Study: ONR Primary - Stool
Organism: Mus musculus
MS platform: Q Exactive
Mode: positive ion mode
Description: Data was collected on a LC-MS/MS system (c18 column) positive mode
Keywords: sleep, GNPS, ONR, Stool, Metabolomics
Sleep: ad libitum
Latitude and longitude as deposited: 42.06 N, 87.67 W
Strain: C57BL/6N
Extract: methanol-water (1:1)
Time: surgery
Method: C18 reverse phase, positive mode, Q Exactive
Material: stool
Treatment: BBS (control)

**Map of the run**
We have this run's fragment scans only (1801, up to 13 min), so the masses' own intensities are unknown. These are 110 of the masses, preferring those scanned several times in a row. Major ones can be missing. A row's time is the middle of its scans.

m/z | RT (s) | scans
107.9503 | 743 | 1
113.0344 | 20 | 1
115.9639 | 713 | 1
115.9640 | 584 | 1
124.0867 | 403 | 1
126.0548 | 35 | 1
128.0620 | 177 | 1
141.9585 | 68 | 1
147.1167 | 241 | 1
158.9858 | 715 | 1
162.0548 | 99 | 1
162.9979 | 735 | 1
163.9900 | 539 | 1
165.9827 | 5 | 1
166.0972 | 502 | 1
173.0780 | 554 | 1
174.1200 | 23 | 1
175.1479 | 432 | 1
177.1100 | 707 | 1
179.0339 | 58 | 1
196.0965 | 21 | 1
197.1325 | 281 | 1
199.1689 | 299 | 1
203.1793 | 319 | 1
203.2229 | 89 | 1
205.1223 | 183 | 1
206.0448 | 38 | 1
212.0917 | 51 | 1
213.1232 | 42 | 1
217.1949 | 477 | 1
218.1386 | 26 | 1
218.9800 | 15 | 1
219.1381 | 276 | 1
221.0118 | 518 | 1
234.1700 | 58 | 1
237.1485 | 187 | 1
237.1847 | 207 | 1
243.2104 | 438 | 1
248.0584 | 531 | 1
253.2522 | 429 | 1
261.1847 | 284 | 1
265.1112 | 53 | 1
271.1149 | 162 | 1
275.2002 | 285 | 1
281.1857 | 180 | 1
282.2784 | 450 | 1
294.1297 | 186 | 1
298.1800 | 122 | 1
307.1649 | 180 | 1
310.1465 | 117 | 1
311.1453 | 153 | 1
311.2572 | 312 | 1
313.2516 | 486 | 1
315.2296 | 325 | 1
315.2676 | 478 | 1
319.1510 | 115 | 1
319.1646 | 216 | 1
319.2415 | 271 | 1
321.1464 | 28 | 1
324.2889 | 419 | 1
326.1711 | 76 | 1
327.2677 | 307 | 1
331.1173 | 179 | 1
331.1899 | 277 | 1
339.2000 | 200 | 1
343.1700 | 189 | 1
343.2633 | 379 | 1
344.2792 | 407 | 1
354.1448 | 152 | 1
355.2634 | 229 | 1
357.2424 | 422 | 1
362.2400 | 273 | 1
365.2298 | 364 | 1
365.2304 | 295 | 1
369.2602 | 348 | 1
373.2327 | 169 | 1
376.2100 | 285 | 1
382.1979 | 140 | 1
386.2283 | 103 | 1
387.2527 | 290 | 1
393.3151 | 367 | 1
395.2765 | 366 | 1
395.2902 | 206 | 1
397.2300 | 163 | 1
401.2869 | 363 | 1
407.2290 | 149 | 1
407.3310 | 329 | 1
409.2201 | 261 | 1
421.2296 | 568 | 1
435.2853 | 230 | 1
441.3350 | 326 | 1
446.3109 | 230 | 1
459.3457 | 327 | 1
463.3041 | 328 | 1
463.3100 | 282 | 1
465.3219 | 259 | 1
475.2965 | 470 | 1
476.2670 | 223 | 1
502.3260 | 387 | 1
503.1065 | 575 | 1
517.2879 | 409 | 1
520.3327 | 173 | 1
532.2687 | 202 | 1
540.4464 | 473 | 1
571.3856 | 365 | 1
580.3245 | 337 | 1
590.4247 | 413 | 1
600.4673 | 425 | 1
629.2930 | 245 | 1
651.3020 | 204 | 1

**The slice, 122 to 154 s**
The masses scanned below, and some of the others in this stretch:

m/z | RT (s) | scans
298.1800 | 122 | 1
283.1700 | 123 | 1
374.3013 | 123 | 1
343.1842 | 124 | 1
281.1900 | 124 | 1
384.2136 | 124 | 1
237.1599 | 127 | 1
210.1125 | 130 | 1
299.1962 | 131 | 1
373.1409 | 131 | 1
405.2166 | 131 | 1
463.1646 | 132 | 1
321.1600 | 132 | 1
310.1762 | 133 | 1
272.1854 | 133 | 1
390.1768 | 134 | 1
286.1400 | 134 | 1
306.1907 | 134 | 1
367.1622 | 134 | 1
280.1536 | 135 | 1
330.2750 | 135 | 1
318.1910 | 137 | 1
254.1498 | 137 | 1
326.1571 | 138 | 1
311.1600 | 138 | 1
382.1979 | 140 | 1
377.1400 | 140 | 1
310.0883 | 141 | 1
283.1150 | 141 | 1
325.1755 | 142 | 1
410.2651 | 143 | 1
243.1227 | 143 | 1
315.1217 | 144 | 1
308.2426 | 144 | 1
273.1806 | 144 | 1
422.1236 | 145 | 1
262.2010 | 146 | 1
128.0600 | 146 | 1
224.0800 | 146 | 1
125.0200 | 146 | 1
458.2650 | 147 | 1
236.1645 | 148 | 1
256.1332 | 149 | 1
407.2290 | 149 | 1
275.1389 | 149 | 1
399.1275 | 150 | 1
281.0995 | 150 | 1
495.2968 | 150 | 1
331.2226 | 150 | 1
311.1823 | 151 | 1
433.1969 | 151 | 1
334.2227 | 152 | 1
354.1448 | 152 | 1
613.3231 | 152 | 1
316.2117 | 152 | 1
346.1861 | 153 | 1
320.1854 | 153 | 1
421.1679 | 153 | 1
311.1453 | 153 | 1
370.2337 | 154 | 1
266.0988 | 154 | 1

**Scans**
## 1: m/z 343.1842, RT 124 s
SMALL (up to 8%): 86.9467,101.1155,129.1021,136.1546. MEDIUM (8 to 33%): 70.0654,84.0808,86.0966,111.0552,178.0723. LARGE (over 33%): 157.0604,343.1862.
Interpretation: Low-mass fragments fit 157.0604 C6H9N2O3+, 129.1021 C6H13N2O+, 111.0552 C5H7N2O+, 86.0966 C5H12N+, 84.0808 C5H10N+, 70.0654 C4H8N+. Possible markers: 86.0966 (leucine or isoleucine immonium), 84.0808 (lysine or pipecolate immonium), 70.0654 (proline immonium).

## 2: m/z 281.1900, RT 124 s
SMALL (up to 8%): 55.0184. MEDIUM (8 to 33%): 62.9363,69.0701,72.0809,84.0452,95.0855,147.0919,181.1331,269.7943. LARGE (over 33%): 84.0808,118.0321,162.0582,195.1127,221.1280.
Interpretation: Low-mass fragments fit 95.0855 C7H11+, 72.0809 C4H10N+, 69.0701 C5H9+, 55.0184 C3H3O+.

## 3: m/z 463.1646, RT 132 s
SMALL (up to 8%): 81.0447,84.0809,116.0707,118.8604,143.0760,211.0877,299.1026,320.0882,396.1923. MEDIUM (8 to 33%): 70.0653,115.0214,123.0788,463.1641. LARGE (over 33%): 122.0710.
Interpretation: Tentative formulas, best first: C21H27N4O6S+ 0.16. Low-mass fragments fit 122.0710 C6H8N3+, 116.0707 C5H10NO2+, 84.0809 C5H10N+, 81.0447 C4H5N2+, 70.0653 C4H8N+. Possible markers: 70.0653 (proline immonium).

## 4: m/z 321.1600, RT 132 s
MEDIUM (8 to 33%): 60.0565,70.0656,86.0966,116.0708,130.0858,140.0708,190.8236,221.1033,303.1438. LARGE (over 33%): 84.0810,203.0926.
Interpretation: Low-mass fragments fit 140.0708 C7H10NO2+, 130.0858 C6H12NO2+, 116.0708 C5H10NO2+, 86.0966 C5H12N+, 84.0810 C5H10N+, 70.0656 C4H8N+. Possible markers: 84.0810 (lysine or pipecolate immonium), 70.0656 (proline immonium).

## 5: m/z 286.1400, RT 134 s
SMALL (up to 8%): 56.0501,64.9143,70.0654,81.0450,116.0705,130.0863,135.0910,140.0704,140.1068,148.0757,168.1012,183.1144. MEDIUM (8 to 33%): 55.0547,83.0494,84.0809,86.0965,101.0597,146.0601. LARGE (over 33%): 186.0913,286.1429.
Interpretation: Low-mass fragments fit 140.1068 C8H14NO+, 140.0704 C7H10NO2+, 130.0863 C6H12NO2+, 116.0705 C5H10NO2+, 101.0597 C5H9O2+, 86.0965 C5H12N+, 84.0809 C5H10N+, 83.0494 C5H7O+, 81.0450 C4H5N2+, 70.0654 C4H8N+, 55.0547 C4H7+. Possible markers: 86.0965 (leucine or isoleucine immonium), 84.0809 (lysine or pipecolate immonium).

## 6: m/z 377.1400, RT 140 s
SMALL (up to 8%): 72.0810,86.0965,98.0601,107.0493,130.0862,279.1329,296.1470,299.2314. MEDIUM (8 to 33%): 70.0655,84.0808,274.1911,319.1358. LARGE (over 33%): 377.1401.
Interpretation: Low-mass fragments fit 130.0862 C6H12NO2+, 107.0493 C7H7O+, 98.0601 C5H8NO+, 86.0965 C5H12N+, 84.0808 C5H10N+, 72.0810 C4H10N+, 70.0655 C4H8N+. Possible markers: 86.0965 (leucine or isoleucine immonium), 84.0808 (lysine or pipecolate immonium), 70.0655 (proline immonium).

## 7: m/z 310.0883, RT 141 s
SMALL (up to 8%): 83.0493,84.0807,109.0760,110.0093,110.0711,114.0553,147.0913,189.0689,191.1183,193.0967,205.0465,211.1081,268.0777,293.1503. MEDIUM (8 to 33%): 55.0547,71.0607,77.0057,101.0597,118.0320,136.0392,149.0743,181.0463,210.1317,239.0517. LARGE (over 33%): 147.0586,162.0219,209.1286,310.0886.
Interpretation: Ion C10H20N3O4S2+, likely [M+H]+ of C10H19N3O4S2; structure open. Confidence 0.77.
Ranked candidates for C10H19N3O4S2 [M+H]+: CC(=O)NC(CSSCCNC(=O)CCN)C(=O)O (in silico), p=0.13; none of these, p=0.87
Peak formulas, by exact mass: 55.0547 = C4H7+; 71.0607 = C3H7N2+; 77.0057 = C2H5OS+; 83.0493 = C5H7O+; 84.0807 = C5H10N+; 101.0597 = C5H9O2+; 109.0760 = C6H9N2+; 110.0711 = C5H8N3+; 114.0553 = C5H8NO2+; 118.0320 = C4H8NOS+; 136.0392 = C7H6NO2+; 147.0586 = C5H11N2OS+; 147.0913 = C9H11N2+; 149.0743 = C5H13N2OS+; 162.0219 = C5H8NO3S+; 181.0463 = C5H13N2OS2+; 189.0689 = C7H13N2O2S+; 193.0967 = C10H13N2O2+; 205.0465 = C7H13N2OS2+; 211.1081 = C10H15N2O3+; 239.0517 = C7H15N2O3S2+ (loss of C3H5NO); 268.0777 = C8H18N3O3S2+ (loss of C2H2O); 310.0886 = precursor

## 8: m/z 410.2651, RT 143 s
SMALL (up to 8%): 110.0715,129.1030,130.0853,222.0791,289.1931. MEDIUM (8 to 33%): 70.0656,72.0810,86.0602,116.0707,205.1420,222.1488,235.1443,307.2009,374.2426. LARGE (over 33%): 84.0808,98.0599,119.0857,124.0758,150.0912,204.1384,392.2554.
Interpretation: Tentative formulas, best first: C21H36N3O5+ 0.81. Top candidate: [M+H]+ of C21H35N3O5. Assuming C21H36N3O5+: fragment formulas: 392.2554 C21H34N3O4+, 374.2426 C21H32N3O3+, 307.2009 C17H27N2O3+, 235.1443 C13H19N2O2+, 222.1488 C13H20NO2+, 204.1384 C13H18NO+, 150.0912 C9H12NO+, 130.0853 C6H12NO2+, 129.1030 C6H13N2O+, 124.0758 C7H10NO+, 119.0857 C9H11+, 116.0707 C5H10NO2+, 110.0715 C5H8N3+, 98.0599 C5H8NO+, 86.0602 C4H8NO+, 84.0808 C5H10N+, 72.0810 C4H10N+, 70.0656 C4H8N+. Neutral losses: H2O to 392.2554.

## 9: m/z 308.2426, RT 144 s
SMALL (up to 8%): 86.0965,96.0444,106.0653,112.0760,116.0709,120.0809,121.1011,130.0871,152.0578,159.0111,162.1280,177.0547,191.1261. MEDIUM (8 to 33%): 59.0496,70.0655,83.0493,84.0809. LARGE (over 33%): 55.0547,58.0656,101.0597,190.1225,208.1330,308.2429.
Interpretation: Low-mass fragments fit 162.1280 C11H16N+, 101.0597 C5H9O2+, 86.0965 C5H12N+, 84.0809 C5H10N+, 83.0493 C5H7O+, 70.0655 C4H8N+, 59.0496 C3H7O+, 58.0656 C3H8N+, 55.0547 C4H7+. Possible markers: 84.0809 (lysine or pipecolate immonium).

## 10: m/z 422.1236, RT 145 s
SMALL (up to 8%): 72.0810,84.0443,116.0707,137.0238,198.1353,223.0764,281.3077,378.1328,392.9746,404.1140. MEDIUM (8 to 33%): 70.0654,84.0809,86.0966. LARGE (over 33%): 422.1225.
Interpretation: Tentative formulas, best first: C18H25NNaO7S+ 0.76. Top candidate: [M+Na]+ of C18H25NO7S. Assuming C18H25NNaO7S+: peaks explained: 404.1140 C18H23NNaO6S+, 378.1328 C17H25NNaO5S+, 223.0764 C10H16NaO2S+, 137.0238 C7H5O3+, 116.0707 C5H10NO2+, 86.0966 C5H12N+, 84.0809 C5H10N+, 84.0443 C4H6NO+, 72.0810 C4H10N+, 70.0654 C4H8N+. Neutral losses: H2O to 404.1140.

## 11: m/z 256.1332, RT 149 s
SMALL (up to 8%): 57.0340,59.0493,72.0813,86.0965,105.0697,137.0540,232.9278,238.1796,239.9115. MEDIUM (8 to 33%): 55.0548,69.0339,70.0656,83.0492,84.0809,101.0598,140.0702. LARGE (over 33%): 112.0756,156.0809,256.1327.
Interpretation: Ion C16H18NO2+, likely [M]+ of C16H18NO2; structure open. Confidence 0.89.
Ranked candidates for C16H18NO2 [M]+: O=C(O)CCCC[n+]1ccc(-c2ccccc2)cc1 (in silico), p=0.18; O=C(O)CCCC[n+]1cccc(-c2ccccc2)c1 (in silico), p=0.03; none of these, p=0.79
Peak formulas, by exact mass: 55.0548 = C4H7+; 57.0340 = C3H5O+; 59.0493 = C3H7O+; 69.0339 = C4H5O+; 70.0656 = C4H8N+; 72.0813 = C4H10N+; 83.0492 = C5H7O+; 84.0809 = C5H10N+; 86.0965 = C5H12N+; 101.0598 = C5H9O2+; 105.0697 = C8H9+; 112.0756 = C6H10NO+; 140.0702 = C7H10NO2+; 156.0809 = C11H10N+; 256.1327 = precursor

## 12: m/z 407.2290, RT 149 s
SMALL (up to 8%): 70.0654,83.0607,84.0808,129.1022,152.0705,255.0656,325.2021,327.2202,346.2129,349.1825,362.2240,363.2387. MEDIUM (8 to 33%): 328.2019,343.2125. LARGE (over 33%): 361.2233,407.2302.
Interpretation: Tentative formulas, best first: C20H31N4O5+ 0.30. Neutral losses: CH2O2 to 361.2233, CH2O2 + H2O to 343.2125. Low-mass fragments fit 84.0808 C5H10N+.

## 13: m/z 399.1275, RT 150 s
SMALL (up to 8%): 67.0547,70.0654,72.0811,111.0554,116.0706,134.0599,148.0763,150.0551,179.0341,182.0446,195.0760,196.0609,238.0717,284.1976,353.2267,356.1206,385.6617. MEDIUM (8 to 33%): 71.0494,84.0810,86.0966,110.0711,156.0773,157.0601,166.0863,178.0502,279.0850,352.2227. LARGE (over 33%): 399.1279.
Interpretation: [M+Na]+ of C17H20N4O6, probably Riboflavin, Cc1cc2nc3c(=O)[nH]c(=O)nc-3n(CC(O)C(O)C(O)CO)c2cc1C. A better scan would help confirm this. Confidence 0.76.
Ranked candidates for C17H20N4O6 [M+Na]+: Riboflavin, Cc1cc2nc3c(=O)[nH]c(=O)nc-3n(CC(O)C(O)C(O)CO)c2cc1C, p=0.76; none of these, p=0.24
Peak formulas, by exact mass: 67.0547 = C5H7+; 70.0654 = C4H8N+; 71.0494 = C4H7O+; 72.0811 = C4H10N+; 84.0810 = C5H10N+; 86.0966 = C5H12N+; 110.0711 = C5H8N3+; 111.0554 = C5H7N2O+; 116.0706 = C5H10NO2+; 134.0599 = C8H8NO+; 148.0763 = C9H10NO+; 150.0551 = C8H8NO2+; 157.0601 = C6H9N2O3+; 166.0863 = C9H12NO2+; 178.0502 = C9H8NO3+; 182.0446 = C8H8NO4+; 195.0760 = C9H11N2O3+; 196.0609 = C9H10NO4+; 238.0717 = C11H12NO5+; 279.0850 = C13H12N4NaO2+; 356.1206 = C16H19N3NaO5+ (loss of HNCO); 399.1279 = precursor

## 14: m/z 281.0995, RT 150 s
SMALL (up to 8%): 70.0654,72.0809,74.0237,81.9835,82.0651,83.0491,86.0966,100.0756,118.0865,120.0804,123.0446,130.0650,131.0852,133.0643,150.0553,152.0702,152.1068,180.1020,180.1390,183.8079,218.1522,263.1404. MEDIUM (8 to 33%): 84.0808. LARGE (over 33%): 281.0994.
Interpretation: Low-mass fragments fit 152.0702 C8H10NO2+, 131.0852 C10H11+, 130.0650 C9H8N+, 123.0446 C7H7O2+, 120.0804 C8H10N+, 118.0865 C5H12NO2+, 100.0756 C5H10NO+, 86.0966 C5H12N+, 84.0808 C5H10N+, 83.0491 C5H7O+, 82.0651 C5H8N+, 74.0237 C2H4NO2+, 72.0809 C4H10N+, 70.0654 C4H8N+. Possible markers: 130.0650 (indole methylene), 120.0804 (phenylalanine immonium), 86.0966 (leucine or isoleucine immonium).

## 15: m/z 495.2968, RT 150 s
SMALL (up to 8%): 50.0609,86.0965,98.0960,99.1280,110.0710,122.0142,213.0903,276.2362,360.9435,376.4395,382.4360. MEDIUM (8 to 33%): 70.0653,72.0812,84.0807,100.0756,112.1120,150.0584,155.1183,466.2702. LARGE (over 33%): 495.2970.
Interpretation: Ion C28H39N4O4+, likely [M+H]+ of C28H38N4O4; structure open. Confidence 0.85.
Ranked candidates for C28H38N4O4 [M+H]+: O=C1CC2NCCCNCCCCN(CCCN1)C(=O)CCc1ccc(O)c(c1)Oc1ccc2cc1 (in silico), p=0.13; O=C1CC(c2ccc(O)cc2)NCCCNCCCCN(C(=O)C=Cc2ccc(O)cc2)CCCN1, p=0.03; none of these, p=0.84
Peak formulas, by exact mass: 70.0653 = C4H8N+; 72.0812 = C4H10N+; 84.0807 = C5H10N+; 86.0965 = C5H12N+; 98.0960 = C6H12N+; 100.0756 = C5H10NO+; 110.0710 = C5H8N3+; 112.1120 = C7H14N+; 155.1183 = C8H15N2O+; 213.0903 = C14H13O2+; 466.2702 = C27H36N3O4+ (loss of CH3N); 495.2970 = precursor

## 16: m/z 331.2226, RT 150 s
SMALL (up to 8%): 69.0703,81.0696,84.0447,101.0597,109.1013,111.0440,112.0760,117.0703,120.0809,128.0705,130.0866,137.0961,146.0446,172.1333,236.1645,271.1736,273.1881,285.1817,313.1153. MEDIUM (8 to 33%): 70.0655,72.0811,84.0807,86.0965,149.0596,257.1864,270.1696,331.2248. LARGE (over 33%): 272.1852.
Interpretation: Tentative formulas, best first: C16H31N2O5+ 0.62. Top candidate: [M+H]+ of C16H30N2O5. Assuming C16H31N2O5+: assigned ions: 272.1852 C14H26NO4+, 270.1696 C14H24NO4+, 257.1864 C13H25N2O3+, 149.0596 C9H9O2+, 137.0961 C9H13O+, 86.0965 C5H12N+, 84.0807 C5H10N+, 72.0811 C4H10N+, 70.0655 C4H8N+.

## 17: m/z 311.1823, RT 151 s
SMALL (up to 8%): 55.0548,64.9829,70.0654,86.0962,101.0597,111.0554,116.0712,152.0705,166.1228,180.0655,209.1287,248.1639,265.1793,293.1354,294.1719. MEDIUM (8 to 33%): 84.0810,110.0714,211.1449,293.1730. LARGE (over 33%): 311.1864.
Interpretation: Neutral losses: H2O to 293.1730. Low-mass fragments fit 111.0554 C5H7N2O+, 110.0714 C5H8N3+, 101.0597 C5H9O2+, 86.0962 C5H12N+, 84.0810 C5H10N+, 70.0654 C4H8N+. Possible markers: 110.0714 (histidine immonium), 86.0962 (leucine or isoleucine immonium), 84.0810 (lysine or pipecolate immonium).

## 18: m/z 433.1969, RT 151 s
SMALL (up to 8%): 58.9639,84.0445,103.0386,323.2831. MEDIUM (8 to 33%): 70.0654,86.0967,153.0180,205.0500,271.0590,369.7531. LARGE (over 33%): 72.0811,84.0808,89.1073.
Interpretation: Tentative formulas, best first: C22H29N2O7+ 0.26. Low-mass fragments fit 103.0386 C4H7O3+, 89.1073 C4H13N2+, 86.0967 C5H12N+, 84.0808 C5H10N+, 84.0445 C4H6NO+, 72.0811 C4H10N+, 70.0654 C4H8N+. Possible markers: 84.0808 (lysine or pipecolate immonium), 70.0654 (proline immonium).

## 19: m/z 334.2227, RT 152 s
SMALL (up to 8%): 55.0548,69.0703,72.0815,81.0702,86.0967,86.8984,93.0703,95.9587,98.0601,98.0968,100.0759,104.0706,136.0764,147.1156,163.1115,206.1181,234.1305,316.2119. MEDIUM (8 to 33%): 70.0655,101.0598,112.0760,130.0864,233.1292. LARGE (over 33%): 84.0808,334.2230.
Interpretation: Tentative formulas, best first: C16H32NO6+ 0.83. Top candidate: [M+H]+ of C16H31NO6. Assuming C16H32NO6+: fragment formulas: 316.2119 C16H30NO5+, 163.1115 C11H15O+, 136.0764 C8H10NO+, 130.0864 C6H12NO2+, 112.0760 C6H10NO+, 104.0706 C4H10NO2+, 101.0598 C5H9O2+, 100.0759 C5H10NO+, 98.0968 C6H12N+, 98.0601 C5H8NO+, 93.0703 C7H9+, 86.0967 C5H12N+, 84.0808 C5H10N+, 81.0702 C6H9+, 72.0815 C4H10N+, 70.0655 C4H8N+, 69.0703 C5H9+, 55.0548 C4H7+. Neutral losses: H2O to 316.2119.

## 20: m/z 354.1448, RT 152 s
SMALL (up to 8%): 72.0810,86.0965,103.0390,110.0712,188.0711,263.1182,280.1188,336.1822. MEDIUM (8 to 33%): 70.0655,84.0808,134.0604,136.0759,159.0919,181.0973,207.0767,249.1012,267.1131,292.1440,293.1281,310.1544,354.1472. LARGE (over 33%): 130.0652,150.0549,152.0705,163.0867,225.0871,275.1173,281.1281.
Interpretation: Ion C19H20N3O4+, likely [M+H]+ of C19H19N3O4; structure open. Confidence 0.86.
Ranked candidates for C19H19N3O4 [M+H]+: Cc1ncc(CO)c(C2NC(C(=O)O)Cc3c2[nH]c2ccccc32)c1O, p=0.46; Cc1ncc(CO)c(C=NC(Cc2c[nH]c3ccccc23)C(=O)O)c1O, p=0.09; O=C(O)C1=CC(=CC=NC(Cc2c[nH]c3ccccc23)C(=O)O)CCN1, p=0.03; none of these, p=0.42
Peak formulas, by exact mass: 70.0655 = C4H8N+; 72.0810 = C4H10N+; 84.0808 = C5H10N+; 86.0965 = C5H12N+; 103.0390 = C4H7O3+; 110.0712 = C5H8N3+; 130.0652 = C9H8N+; 134.0604 = C8H8NO+; 136.0759 = C8H10NO+; 150.0549 = C8H8NO2+; 152.0705 = C8H10NO2+; 159.0919 = C10H11N2+; 163.0867 = C9H11N2O+; 181.0973 = C9H13N2O2+; 188.0711 = C11H10NO2+; 207.0767 = C10H11N2O3+; 225.0871 = C10H13N2O4+; 249.1012 = C16H13N2O+; 263.1182 = C17H15N2O+ (loss of C2H5NO3); 267.1131 = C16H15N2O2+ (loss of C3H5NO2); 275.1173 = C18H15N2O+ (loss of CH5NO3); 281.1281 = C17H17N2O2+ (loss of C2H3NO2); 292.1440 = C18H18N3O+ (loss of CH2O3); 293.1281 = C18H17N2O2+ (loss of CH3NO2); 310.1544 = C18H20N3O2+ (loss of CO2); 354.1472 = precursor

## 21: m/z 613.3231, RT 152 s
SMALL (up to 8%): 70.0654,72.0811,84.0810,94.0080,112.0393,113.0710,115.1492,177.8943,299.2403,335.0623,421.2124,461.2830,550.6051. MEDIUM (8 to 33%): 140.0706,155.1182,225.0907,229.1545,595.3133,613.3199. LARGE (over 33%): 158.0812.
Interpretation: Tentative formulas, best first: C35H46N2NaO6+ 0.39; C32H45N4O8+ 0.09. Neutral losses: H2O to 595.3133. Low-mass fragments fit 158.0812 C7H12NO3+, 155.1182 C8H15N2O+, 140.0706 C7H10NO2+.

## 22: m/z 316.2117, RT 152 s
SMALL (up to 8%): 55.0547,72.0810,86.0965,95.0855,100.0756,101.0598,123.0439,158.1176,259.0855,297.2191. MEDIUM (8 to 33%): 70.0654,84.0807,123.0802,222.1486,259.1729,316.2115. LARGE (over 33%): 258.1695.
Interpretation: Ion formula probably C16H30NO5+. Confidence 0.66.
Peak formulas, by exact mass: 70.0654 = C4H8N+; 84.0807 = C5H10N+; 86.0965 = C5H12N+; 100.0756 = C5H10NO+; 101.0598 = C5H9O2+; 123.0439 = C7H7O2+; 123.0802 = C8H11O+; 222.1486 = C13H20NO2+; 258.1695 = C13H24NO4+ (loss of C3H6O); 316.2115 = precursor

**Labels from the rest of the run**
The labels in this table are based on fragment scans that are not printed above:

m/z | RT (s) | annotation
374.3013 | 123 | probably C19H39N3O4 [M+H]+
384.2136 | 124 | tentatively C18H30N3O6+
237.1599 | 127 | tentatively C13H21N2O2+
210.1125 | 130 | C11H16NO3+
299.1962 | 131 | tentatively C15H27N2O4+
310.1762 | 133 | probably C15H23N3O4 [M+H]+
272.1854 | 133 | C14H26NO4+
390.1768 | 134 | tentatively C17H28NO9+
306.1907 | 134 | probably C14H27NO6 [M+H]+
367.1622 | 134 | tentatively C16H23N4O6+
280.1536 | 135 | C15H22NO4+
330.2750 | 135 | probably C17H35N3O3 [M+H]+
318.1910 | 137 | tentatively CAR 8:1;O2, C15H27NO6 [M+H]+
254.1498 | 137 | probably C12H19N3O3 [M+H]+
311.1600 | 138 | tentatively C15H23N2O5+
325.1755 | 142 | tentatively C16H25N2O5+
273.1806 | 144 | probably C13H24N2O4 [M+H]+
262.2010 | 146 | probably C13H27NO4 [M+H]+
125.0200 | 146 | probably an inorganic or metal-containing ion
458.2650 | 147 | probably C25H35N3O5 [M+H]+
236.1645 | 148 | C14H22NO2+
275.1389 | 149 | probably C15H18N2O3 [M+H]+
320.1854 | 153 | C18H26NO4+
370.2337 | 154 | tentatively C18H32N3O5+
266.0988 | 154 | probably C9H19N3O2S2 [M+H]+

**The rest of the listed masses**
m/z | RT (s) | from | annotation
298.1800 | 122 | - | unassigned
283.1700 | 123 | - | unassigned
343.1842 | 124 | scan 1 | unassigned
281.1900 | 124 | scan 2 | unassigned
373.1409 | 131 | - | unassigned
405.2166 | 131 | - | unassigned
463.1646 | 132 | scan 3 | unassigned
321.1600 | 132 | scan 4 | unassigned
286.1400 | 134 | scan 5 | unassigned
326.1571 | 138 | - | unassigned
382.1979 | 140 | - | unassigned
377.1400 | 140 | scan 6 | unassigned
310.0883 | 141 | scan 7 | probably C10H19N3O4S2 [M+H]+
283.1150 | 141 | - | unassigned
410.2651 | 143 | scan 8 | unassigned
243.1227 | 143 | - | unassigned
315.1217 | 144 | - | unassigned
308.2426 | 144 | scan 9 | unassigned
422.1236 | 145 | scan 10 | unassigned
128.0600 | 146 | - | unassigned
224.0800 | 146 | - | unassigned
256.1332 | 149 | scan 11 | probably C16H18NO2 [M]+
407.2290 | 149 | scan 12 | unassigned
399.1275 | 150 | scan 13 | likely Riboflavin, C17H20N4O6 [M+Na]+
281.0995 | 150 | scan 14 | unassigned
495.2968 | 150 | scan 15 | probably C28H38N4O4 [M+H]+
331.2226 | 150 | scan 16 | unassigned
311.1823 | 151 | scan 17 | unassigned
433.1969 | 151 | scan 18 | unassigned
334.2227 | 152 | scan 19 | unassigned
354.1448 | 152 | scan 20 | probably C19H19N3O4 [M+H]+
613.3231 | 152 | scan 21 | unassigned
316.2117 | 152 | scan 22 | tentatively C16H30NO5+
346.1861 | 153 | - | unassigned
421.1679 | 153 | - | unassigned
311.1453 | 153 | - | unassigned